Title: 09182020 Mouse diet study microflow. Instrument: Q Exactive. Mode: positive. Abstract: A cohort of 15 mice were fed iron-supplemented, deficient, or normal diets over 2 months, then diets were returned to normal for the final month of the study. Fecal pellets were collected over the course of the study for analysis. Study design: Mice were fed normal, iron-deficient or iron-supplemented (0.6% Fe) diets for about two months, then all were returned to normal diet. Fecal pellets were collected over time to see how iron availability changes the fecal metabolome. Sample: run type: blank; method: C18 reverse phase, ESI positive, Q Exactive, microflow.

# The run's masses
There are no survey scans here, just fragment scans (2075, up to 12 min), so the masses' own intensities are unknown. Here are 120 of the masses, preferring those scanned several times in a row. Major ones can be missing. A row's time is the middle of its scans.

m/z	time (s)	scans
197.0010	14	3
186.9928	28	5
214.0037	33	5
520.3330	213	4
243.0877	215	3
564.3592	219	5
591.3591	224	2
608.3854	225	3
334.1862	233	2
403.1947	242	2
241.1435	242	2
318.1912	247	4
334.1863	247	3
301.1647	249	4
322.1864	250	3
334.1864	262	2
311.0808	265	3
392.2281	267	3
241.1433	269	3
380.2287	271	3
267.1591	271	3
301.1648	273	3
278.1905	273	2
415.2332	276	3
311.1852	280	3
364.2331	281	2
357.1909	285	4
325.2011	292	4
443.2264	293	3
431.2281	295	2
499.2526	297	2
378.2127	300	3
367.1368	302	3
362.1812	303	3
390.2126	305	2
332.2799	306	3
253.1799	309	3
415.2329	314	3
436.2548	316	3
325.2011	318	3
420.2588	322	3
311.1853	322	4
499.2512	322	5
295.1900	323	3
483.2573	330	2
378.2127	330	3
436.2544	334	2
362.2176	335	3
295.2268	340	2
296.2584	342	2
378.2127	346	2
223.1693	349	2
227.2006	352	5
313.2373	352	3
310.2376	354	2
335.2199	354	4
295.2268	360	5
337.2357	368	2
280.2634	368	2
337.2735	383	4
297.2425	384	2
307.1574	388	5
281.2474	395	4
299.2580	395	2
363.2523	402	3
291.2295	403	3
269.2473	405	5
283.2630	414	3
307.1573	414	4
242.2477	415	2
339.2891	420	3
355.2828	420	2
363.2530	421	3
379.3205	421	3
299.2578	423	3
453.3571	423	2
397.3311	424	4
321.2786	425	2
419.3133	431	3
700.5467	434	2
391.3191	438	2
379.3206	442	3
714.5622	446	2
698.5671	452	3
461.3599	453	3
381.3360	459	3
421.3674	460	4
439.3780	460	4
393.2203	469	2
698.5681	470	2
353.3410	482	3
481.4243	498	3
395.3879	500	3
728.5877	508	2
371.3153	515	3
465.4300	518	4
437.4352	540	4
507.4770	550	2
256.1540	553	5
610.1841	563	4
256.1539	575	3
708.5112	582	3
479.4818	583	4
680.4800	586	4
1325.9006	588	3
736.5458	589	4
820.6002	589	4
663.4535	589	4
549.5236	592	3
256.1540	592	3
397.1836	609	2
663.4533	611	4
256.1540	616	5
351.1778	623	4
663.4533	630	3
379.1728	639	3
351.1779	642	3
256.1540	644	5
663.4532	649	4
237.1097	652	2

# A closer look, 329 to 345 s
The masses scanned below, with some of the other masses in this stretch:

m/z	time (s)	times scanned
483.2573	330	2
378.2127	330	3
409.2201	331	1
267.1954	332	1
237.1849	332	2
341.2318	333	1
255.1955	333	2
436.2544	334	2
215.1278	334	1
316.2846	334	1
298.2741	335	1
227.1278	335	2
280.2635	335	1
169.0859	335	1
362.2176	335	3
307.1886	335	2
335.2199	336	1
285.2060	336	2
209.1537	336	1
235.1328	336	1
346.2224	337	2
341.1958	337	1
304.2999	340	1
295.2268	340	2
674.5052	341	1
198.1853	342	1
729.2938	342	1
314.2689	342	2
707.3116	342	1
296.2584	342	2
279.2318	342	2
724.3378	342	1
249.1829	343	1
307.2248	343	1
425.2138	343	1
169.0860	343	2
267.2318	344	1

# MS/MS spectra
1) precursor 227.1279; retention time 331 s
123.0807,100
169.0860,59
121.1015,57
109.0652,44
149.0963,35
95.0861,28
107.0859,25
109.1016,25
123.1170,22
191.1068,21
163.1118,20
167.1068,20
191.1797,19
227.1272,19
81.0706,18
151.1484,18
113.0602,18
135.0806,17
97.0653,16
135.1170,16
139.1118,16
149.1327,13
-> Likely formula C12H18O4 ([M+H]+, ion C12H19O4+). (p = 0.74).
Fragment ions:
227.1272: C12H19O4+ (precursor)
191.1068: C12H15O2+ (loss of 2 H2O)
169.0860: C9H13O3+ (loss of C3H6O)
167.1068: C10H15O2+ (loss of C2H4O2)
163.1118: C11H15O+ (loss of CH2O2 + H2O)
149.1327: C11H17+ (loss of CH2O4)
149.0963: C10H13O+ (loss of C2H6O3)
139.1118: C9H15O+ (loss of C3H4O3)
135.0806: C9H11O+ (loss of C3H8O3)
113.0602: C6H9O2+
109.1016: C8H13+
109.0652: C7H9O+
107.0859: C8H11+
97.0653: C6H9O+
95.0861: C7H11+
81.0706: C6H9+

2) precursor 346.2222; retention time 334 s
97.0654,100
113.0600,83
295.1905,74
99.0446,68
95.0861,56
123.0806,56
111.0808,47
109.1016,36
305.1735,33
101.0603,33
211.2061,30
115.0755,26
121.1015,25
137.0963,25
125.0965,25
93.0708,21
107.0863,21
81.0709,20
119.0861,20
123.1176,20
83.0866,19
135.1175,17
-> Likely formula C17H28O6 ([M+NH4]+, ion C17H32NO6+). (p = 0.93).
Fragment ions:
211.2061: C14H27O+
119.0861: C9H11+
115.0755: C6H11O2+
113.0600: C6H9O2+
111.0808: C7H11O+
109.1016: C8H13+
107.0863: C8H11+
101.0603: C5H9O2+
99.0446: C5H7O2+
97.0654: C6H9O+
95.0861: C7H11+
93.0708: C7H9+
83.0866: C6H11+
81.0709: C6H9+

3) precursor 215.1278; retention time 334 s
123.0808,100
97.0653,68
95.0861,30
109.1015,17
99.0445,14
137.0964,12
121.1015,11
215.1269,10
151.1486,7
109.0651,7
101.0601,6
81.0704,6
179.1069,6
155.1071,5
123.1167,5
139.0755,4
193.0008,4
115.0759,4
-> Likely formula C11H18O4 ([M+H]+, ion C11H19O4+). (p = 0.93).
Fragment ions:
215.1269: C11H19O4+ (precursor)
179.1069: C11H15O2+ (loss of 2 H2O)
155.1071: C9H15O2+ (loss of C2H4O2)
139.0755: C8H11O2+ (loss of C3H8O2)
115.0759: C6H11O2+
109.1015: C8H13+
109.0651: C7H9O+
101.0601: C5H9O2+
99.0445: C5H7O2+
97.0653: C6H9O+
95.0861: C7H11+
81.0704: C6H9+

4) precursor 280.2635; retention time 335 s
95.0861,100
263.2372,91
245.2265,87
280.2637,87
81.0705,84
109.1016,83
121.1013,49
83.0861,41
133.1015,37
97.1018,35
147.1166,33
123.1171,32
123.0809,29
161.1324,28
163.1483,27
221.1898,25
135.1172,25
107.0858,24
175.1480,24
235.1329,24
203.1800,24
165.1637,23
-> Probably FA 18:2 amide, C18H33NO, as [M+H]+. (p = 0.77).
Fragment ions:
280.2637: C18H34NO+ (precursor)
263.2372: C18H31O+ (loss of NH3)
245.2265: C18H29+ (loss of H2O + NH3)
221.1898: C15H25O+ (loss of C3H9N)
203.1800: C15H23+
165.1637: C12H21+
163.1483: C12H19+
147.1166: C11H15+
133.1015: C10H13+
109.1016: C8H13+
107.0858: C8H11+
97.1018: C7H13+
95.0861: C7H11+
83.0861: C6H11+
81.0705: C6H9+

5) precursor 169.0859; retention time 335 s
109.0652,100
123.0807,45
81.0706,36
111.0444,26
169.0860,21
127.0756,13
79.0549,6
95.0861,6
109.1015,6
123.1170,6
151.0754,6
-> Composition C9H13O3+; not identified further. (p = 1.00).
Fragment ions:
169.0860: C9H13O3+ (precursor)
151.0754: C9H11O2+ (loss of H2O)
127.0756: C7H11O2+ (loss of C2H2O)
111.0444: C6H7O2+ (loss of C3H6O)
109.0652: C7H9O+ (loss of C2H4O2)
95.0861: C7H11+ (loss of C2H2O3)
81.0706: C6H9+ (loss of C3H4O3)
79.0549: C6H7+ (loss of C3H6O3)

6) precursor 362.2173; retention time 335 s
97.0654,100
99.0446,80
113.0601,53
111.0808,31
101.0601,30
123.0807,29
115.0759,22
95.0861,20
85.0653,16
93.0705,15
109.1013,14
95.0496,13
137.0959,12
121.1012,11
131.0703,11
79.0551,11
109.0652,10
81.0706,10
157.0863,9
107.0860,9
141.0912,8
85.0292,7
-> Likely formula C17H28O7 ([M+NH4]+, ion C17H32NO7+). (p = 0.84).
Fragment ions:
157.0863: C8H13O3+
141.0912: C8H13O2+
131.0703: C6H11O3+
115.0759: C6H11O2+
113.0601: C6H9O2+
111.0808: C7H11O+
109.1013: C8H13+
109.0652: C7H9O+
107.0860: C8H11+
101.0601: C5H9O2+
99.0446: C5H7O2+
97.0654: C6H9O+
95.0861: C7H11+
95.0496: C6H7O+
93.0705: C7H9+
85.0653: C5H9O+
85.0292: C4H5O2+
81.0706: C6H9+
79.0551: C6H7+

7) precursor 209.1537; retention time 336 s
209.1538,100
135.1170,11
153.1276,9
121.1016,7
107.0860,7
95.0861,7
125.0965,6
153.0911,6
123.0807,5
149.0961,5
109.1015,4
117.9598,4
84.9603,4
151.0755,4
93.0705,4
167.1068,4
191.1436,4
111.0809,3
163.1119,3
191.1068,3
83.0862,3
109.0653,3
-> Composition C13H21O2+; not identified further. (p = 1.00).
Fragment ions:
209.1538: C13H21O2+ (precursor)
191.1436: C13H19O+ (loss of H2O)
167.1068: C10H15O2+ (loss of C3H6)
163.1119: C11H15O+ (loss of C2H6O)
153.1276: C10H17O+ (loss of C3H4O)
153.0911: C9H13O2+ (loss of C4H8)
151.0755: C9H11O2+ (loss of C4H10)
149.0961: C10H13O+ (loss of C3H8O)
111.0809: C7H11O+ (loss of C6H10O)
109.1015: C8H13+
109.0653: C7H9O+
107.0860: C8H11+
95.0861: C7H11+
93.0705: C7H9+
83.0862: C6H11+

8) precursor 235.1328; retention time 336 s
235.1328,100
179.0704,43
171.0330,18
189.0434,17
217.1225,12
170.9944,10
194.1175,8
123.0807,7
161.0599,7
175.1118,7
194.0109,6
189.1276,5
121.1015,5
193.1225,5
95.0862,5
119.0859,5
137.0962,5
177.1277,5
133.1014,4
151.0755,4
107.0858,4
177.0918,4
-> Composition C14H19O3+; not identified further. (p = 0.99).
Fragment ions:
235.1328: C14H19O3+ (precursor)
217.1225: C14H17O2+ (loss of H2O)
193.1225: C12H17O2+ (loss of C2H2O)
189.1276: C13H17O+ (loss of CH2O2)
179.0704: C10H11O3+ (loss of C4H8)
177.1277: C12H17O+ (loss of C2H2O2)
177.0918: C11H13O2+ (loss of C3H6O)
175.1118: C12H15O+ (loss of C2H4O2)
161.0599: C10H9O2+ (loss of C4H10O)
151.0755: C9H11O2+ (loss of C5H8O)
133.1014: C10H13+
119.0859: C9H11+
107.0858: C8H11+
95.0862: C7H11+

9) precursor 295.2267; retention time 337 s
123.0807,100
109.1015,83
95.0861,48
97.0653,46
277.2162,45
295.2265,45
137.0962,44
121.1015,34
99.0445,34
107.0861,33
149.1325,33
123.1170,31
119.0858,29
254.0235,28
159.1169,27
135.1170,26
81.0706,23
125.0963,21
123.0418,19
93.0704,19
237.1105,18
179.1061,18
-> Composition C18H31O3+; not identified further. (p = 1.00).
Fragment ions:
295.2265: C18H31O3+ (precursor)
277.2162: C18H29O2+ (loss of H2O)
159.1169: C12H15+
149.1325: C11H17+
119.0858: C9H11+
109.1015: C8H13+
107.0861: C8H11+
99.0445: C5H7O2+
97.0653: C6H9O+
95.0861: C7H11+
93.0704: C7H9+
81.0706: C6H9+

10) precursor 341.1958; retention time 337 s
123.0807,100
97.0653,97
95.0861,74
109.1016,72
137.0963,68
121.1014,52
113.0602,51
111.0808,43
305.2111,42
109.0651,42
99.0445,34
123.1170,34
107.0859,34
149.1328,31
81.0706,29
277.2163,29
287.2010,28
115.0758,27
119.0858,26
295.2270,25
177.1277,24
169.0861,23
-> Ion formula probably C18H29O6+. (p = 0.80).
Fragment ions:
177.1277: C12H17O+
169.0861: C9H13O3+
149.1328: C11H17+
119.0858: C9H11+
115.0758: C6H11O2+
113.0602: C6H9O2+
111.0808: C7H11O+
109.1016: C8H13+
109.0651: C7H9O+
107.0859: C8H11+
99.0445: C5H7O2+
97.0653: C6H9O+
95.0861: C7H11+
81.0706: C6H9+

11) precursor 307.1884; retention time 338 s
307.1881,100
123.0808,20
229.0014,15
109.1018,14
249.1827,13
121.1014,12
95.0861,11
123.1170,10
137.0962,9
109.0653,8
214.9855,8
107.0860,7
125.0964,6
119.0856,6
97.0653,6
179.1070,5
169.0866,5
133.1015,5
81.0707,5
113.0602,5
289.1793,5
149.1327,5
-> Ion formula probably C16H28NaO4+. (p = 0.61).
Fragment ions:
307.1881: C16H28NaO4+ (precursor)
289.1793: C16H26NaO3+ (loss of H2O)
249.1827: C14H26NaO2+ (loss of C2H2O2)
179.1070: C11H15O2+
169.0866: C9H13O3+
149.1327: C11H17+
133.1015: C10H13+
119.0856: C9H11+
113.0602: C6H9O2+
109.1018: C8H13+
109.0653: C7H9O+
107.0860: C8H11+
97.0653: C6H9O+
95.0861: C7H11+
81.0707: C6H9+

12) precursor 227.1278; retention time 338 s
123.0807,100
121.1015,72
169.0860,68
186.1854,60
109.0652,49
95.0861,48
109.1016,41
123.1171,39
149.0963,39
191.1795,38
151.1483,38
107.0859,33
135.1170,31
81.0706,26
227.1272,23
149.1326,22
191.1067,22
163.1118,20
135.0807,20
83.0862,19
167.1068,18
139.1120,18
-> Likely formula C12H18O4 ([M+H]+, ion C12H19O4+). (p = 0.74).
Fragment ions:
227.1272: C12H19O4+ (precursor)
191.1067: C12H15O2+ (loss of 2 H2O)
169.0860: C9H13O3+ (loss of C3H6O)
167.1068: C10H15O2+ (loss of C2H4O2)
163.1118: C11H15O+ (loss of CH2O2 + H2O)
149.1326: C11H17+ (loss of CH2O4)
149.0963: C10H13O+ (loss of C2H6O3)
139.1120: C9H15O+ (loss of C3H4O3)
135.0807: C9H11O+ (loss of C3H8O3)
109.1016: C8H13+
109.0652: C7H9O+
107.0859: C8H11+
95.0861: C7H11+
83.0862: C6H11+
81.0706: C6H9+

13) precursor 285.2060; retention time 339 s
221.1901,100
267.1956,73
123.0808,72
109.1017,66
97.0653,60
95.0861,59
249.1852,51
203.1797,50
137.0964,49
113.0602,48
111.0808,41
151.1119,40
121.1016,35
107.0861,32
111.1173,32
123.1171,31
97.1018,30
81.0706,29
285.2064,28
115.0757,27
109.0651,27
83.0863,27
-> Composition C16H29O4+; not identified further. (p = 0.99).
Fragment ions:
285.2064: C16H29O4+ (precursor)
267.1956: C16H27O3+ (loss of H2O)
249.1852: C16H25O2+ (loss of 2 H2O)
221.1901: C15H25O+ (loss of CH2O2 + H2O)
203.1797: C15H23+
151.1119: C10H15O+
115.0757: C6H11O2+
113.0602: C6H9O2+
111.1173: C8H15+
111.0808: C7H11O+
109.1017: C8H13+
109.0651: C7H9O+
107.0861: C8H11+
97.1018: C7H13+
97.0653: C6H9O+
95.0861: C7H11+
83.0863: C6H11+
81.0706: C6H9+

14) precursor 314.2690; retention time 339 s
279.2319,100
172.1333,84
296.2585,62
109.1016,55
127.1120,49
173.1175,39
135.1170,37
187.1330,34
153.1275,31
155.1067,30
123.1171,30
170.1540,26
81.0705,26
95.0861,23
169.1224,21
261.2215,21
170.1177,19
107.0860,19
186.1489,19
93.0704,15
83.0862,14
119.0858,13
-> Composition C18H36NO3+; not identified further. (p = 1.00). Likely class: Fatty Acyls.
Fragment ions:
296.2585: C18H34NO2+ (loss of H2O)
279.2319: C18H31O2+ (loss of H2O + NH3)
261.2215: C18H29O+ (loss of 2 H2O + NH3)
187.1330: C10H19O3+
186.1489: C10H20NO2+
173.1175: C9H17O3+
172.1333: C9H18NO2+
170.1540: C10H20NO+
170.1177: C9H16NO2+
169.1224: C10H17O2+
155.1067: C9H15O2+
153.1275: C10H17O+
127.1120: C8H15O+
119.0858: C9H11+
109.1016: C8H13+
107.0860: C8H11+
95.0861: C7H11+
93.0704: C7H9+
83.0862: C6H11+
81.0705: C6H9+

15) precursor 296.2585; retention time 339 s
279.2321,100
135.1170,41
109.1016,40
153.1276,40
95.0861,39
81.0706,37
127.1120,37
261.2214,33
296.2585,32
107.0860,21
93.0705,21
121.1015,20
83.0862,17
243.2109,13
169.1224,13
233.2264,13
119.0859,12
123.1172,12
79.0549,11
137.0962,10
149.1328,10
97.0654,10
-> Composition C18H34NO2+; not identified further. (p = 1.00).
Fragment ions:
296.2585: C18H34NO2+ (precursor)
279.2321: C18H31O2+ (loss of NH3)
261.2214: C18H29O+ (loss of H2O + NH3)
243.2109: C18H27+ (loss of 2 H2O + NH3)
233.2264: C17H29+ (loss of CH5NO2)
169.1224: C10H17O2+
153.1276: C10H17O+
149.1328: C11H17+
127.1120: C8H15O+
119.0859: C9H11+
109.1016: C8H13+
107.0860: C8H11+
97.0654: C6H9O+
95.0861: C7H11+
93.0705: C7H9+
83.0862: C6H11+
81.0706: C6H9+
79.0549: C6H7+

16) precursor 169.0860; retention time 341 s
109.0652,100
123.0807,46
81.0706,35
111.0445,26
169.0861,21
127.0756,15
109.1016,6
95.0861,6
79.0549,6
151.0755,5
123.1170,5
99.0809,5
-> Composition C9H13O3+; not identified further. (p = 1.00).
Fragment ions:
169.0861: C9H13O3+ (precursor)
151.0755: C9H11O2+ (loss of H2O)
127.0756: C7H11O2+ (loss of C2H2O)
111.0445: C6H7O2+ (loss of C3H6O)
109.0652: C7H9O+ (loss of C2H4O2)
99.0809: C6H11O+ (loss of C3H2O2)
95.0861: C7H11+ (loss of C2H2O3)
81.0706: C6H9+ (loss of C3H4O3)
79.0549: C6H7+ (loss of C3H6O3)

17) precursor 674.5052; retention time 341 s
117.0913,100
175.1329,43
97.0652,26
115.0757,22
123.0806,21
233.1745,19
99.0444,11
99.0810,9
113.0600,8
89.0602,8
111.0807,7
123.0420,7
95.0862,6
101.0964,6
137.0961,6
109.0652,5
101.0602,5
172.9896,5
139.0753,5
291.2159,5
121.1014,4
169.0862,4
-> Tentatively PPG (11), CC(O)COC(C)COC(C)COC(C)COC(C)COC(C)COC(C)COC(C)COC(C)COC(C)COC(C)CO (C33H68O12, [M+NH4]+). (p = 0.66). Likely class: Organooxygen compounds.
Fragment ions:
175.1329: C9H19O3+
169.0862: C9H13O3+
139.0753: C8H11O2+
117.0913: C6H13O2+
115.0757: C6H11O2+
113.0600: C6H9O2+
111.0807: C7H11O+
109.0652: C7H9O+
101.0964: C6H13O+
101.0602: C5H9O2+
99.0810: C6H11O+
99.0444: C5H7O2+
97.0652: C6H9O+
95.0862: C7H11+
89.0602: C4H9O2+
Structure candidates for C33H68O12 [M+NH4]+, most likely first:
PPG (11), CC(O)COC(C)COC(C)COC(C)COC(C)COC(C)COC(C)COC(C)COC(C)COC(C)COC(C)CO, p=66%
other, p=34%

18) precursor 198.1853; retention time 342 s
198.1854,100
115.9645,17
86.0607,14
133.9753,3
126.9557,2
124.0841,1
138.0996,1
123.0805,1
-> Ion formula probably C12H24NO+.

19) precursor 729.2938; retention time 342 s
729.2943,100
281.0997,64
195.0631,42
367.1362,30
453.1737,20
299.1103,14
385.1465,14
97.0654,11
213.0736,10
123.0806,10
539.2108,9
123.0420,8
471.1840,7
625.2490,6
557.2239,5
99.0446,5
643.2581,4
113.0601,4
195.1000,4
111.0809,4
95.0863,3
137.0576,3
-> Likely formula C32H50O17 ([M+Na]+, ion C32H50NaO17+). (p = 0.95). Likely class: Carboxylic acids and derivatives.
Fragment ions:
729.2943: C32H50NaO17+ (precursor)
643.2581: C28H44NaO15+ (loss of C4H6O2)
539.2108: C24H36NaO12+
471.1840: C20H32NaO11+
453.1737: C20H30NaO10+
367.1362: C16H24NaO8+
299.1103: C12H20NaO7+
281.0997: C12H18NaO6+
213.0736: C8H14NaO5+
195.1000: C9H16NaO3+
195.0631: C8H12NaO4+
137.0576: C6H10NaO2+
113.0601: C6H9O2+
111.0809: C7H11O+
99.0446: C5H7O2+
97.0654: C6H9O+
95.0863: C7H11+
Structure candidates for C32H50O17 [M+Na]+, most likely first:
CC(O)CC(=O)OC(C)CC(=O)OC(C)CC(=O)OC(C)CC(=O)OC(C)CC(=O)OC(C)CC(=O)OC(C)CC(=O)OC(C)CC(=O)O (in silico), p=23%
other, p=77%

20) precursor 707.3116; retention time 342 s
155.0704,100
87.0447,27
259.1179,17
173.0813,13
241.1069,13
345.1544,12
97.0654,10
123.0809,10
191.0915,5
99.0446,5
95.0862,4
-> Comes out with scan 19, and together they fit one molecule, C32H50O17, as [M+Na]+ there and [M+H]+ here. The ion is then C32H51O17+.
Fragment ions:
345.1544: C16H25O8+
259.1179: C12H19O6+
241.1069: C12H17O5+
191.0915: C8H15O5+
173.0813: C8H13O4+
155.0704: C8H11O3+
99.0446: C5H7O2+
97.0654: C6H9O+
95.0862: C7H11+
87.0447: C4H7O2+

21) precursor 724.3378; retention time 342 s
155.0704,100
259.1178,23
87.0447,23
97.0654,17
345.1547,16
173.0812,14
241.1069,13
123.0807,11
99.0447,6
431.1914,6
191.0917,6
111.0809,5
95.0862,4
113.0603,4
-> Appears at about the same time as scan 19, and the two masses fit one molecule, C32H50O17, as [M+Na]+ there and [M+NH4]+ here. The ion is then C32H54NO17+.
Fragment ions:
431.1914: C20H31O10+
345.1547: C16H25O8+
259.1178: C12H19O6+
241.1069: C12H17O5+
191.0917: C8H15O5+
173.0812: C8H13O4+
155.0704: C8H11O3+
113.0603: C6H9O2+
111.0809: C7H11O+
99.0447: C5H7O2+
97.0654: C6H9O+
95.0862: C7H11+
87.0447: C4H7O2+
Structure candidates for C32H50O17 [M+NH4]+, most likely first:
CC(O)CC(=O)OC(C)CC(=O)OC(C)CC(=O)OC(C)CC(=O)OC(C)CC(=O)OC(C)CC(=O)OC(C)CC(=O)OC(C)CC(=O)O (in silico), p=24%
other, p=76%

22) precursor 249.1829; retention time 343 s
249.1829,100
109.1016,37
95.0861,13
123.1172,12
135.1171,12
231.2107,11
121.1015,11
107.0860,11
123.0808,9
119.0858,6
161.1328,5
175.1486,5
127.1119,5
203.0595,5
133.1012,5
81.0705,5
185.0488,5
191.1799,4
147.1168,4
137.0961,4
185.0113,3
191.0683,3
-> Low-mass fragments fit 147.1168 C11H15+, 133.1012 C10H13+, 127.1119 C8H15O+, 109.1016 C8H13+, 95.0861 C7H11+, 81.0705 C6H9+. No confident formula. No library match.

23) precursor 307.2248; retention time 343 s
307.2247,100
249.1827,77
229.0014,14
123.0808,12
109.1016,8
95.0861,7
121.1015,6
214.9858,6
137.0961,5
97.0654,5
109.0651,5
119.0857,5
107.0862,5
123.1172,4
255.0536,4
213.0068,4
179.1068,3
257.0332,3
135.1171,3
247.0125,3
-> Low-mass fragments fit 109.1016 C8H13+, 107.0862 C8H11+, 97.0654 C6H9O+, 95.0861 C7H11+. No confident formula. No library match.

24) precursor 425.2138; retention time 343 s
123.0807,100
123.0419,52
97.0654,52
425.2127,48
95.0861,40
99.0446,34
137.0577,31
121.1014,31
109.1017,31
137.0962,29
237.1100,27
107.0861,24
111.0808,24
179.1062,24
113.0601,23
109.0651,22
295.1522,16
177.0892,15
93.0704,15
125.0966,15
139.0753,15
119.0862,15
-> Ion formula probably C20H34NaO8+. (p = 0.55).
Fragment ions:
425.2127: C20H34NaO8+ (precursor)
295.1522: C14H24NaO5+
237.1100: C11H18NaO4+
177.0892: C9H14NaO2+
139.0753: C8H11O2+
137.0577: C6H10NaO2+
119.0862: C9H11+
113.0601: C6H9O2+
111.0808: C7H11O+
109.1017: C8H13+
109.0651: C7H9O+
107.0861: C8H11+
99.0446: C5H7O2+
97.0654: C6H9O+
95.0861: C7H11+
93.0704: C7H9+

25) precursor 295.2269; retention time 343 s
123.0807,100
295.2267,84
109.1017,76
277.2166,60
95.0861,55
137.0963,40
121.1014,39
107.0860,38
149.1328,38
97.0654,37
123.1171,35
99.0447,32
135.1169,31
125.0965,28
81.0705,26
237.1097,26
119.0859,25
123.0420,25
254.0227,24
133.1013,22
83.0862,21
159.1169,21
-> Composition C18H31O3+; not identified further. (p = 1.00).
Fragment ions:
295.2267: C18H31O3+ (precursor)
277.2166: C18H29O2+ (loss of H2O)
159.1169: C12H15+
149.1328: C11H17+
133.1013: C10H13+
119.0859: C9H11+
109.1017: C8H13+
107.0860: C8H11+
99.0447: C5H7O2+
97.0654: C6H9O+
95.0861: C7H11+
83.0862: C6H11+
81.0705: C6H9+

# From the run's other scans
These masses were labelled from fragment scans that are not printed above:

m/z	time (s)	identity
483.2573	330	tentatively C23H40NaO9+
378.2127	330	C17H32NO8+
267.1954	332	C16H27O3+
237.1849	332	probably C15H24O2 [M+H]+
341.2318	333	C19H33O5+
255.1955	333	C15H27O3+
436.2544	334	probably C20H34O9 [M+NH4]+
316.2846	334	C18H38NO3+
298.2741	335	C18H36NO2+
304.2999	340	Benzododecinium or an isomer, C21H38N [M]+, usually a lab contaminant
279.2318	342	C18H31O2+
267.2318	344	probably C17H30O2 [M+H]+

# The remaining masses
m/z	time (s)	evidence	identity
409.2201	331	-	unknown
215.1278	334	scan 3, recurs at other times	probably C11H18O4 [M+H]+ (perhaps background, or a peak's tail)
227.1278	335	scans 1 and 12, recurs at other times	probably C12H18O4 [M+H]+ (perhaps background, or a peak's tail)
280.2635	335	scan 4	likely FA 18:2 amide, C18H33NO [M+H]+
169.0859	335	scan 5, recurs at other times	C9H13O3+ (perhaps background, or a peak's tail)
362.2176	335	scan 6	probably C17H28O7 [M+NH4]+
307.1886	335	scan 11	tentatively C16H28NaO4+
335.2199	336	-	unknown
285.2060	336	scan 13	C16H29O4+
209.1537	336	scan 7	C13H21O2+
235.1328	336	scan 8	C14H19O3+
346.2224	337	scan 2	probably C17H28O6 [M+NH4]+
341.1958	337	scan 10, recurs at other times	tentatively C18H29O6+ (perhaps background, or a peak's tail)
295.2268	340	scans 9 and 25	C18H31O3+
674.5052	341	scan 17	tentatively PPG (11), C33H68O12 [M+NH4]+, usually a lab contaminant
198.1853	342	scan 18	tentatively C12H24NO+
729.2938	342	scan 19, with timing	probably [M+Na]+ of the molecule that gives 724.3378 (C32H50O17)
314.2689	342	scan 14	C18H36NO3+
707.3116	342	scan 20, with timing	probably [M+H]+ of the molecule that gives 724.3378 (C32H50O17)
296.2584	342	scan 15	C18H34NO2+
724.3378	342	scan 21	probably C32H50O17 [M+NH4]+
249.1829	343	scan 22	unknown
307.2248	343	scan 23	unknown
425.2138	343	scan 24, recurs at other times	tentatively C20H34NaO8+ (perhaps background, or a peak's tail)
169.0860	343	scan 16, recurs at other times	C9H13O3+ (perhaps background, or a peak's tail)

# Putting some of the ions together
- At 342 s, 3 masses probably come from one molecule, C32H50O17: 724.3378 [M+NH4]+, 707.3116 [M+H]+ and 729.2938 [M+Na]+.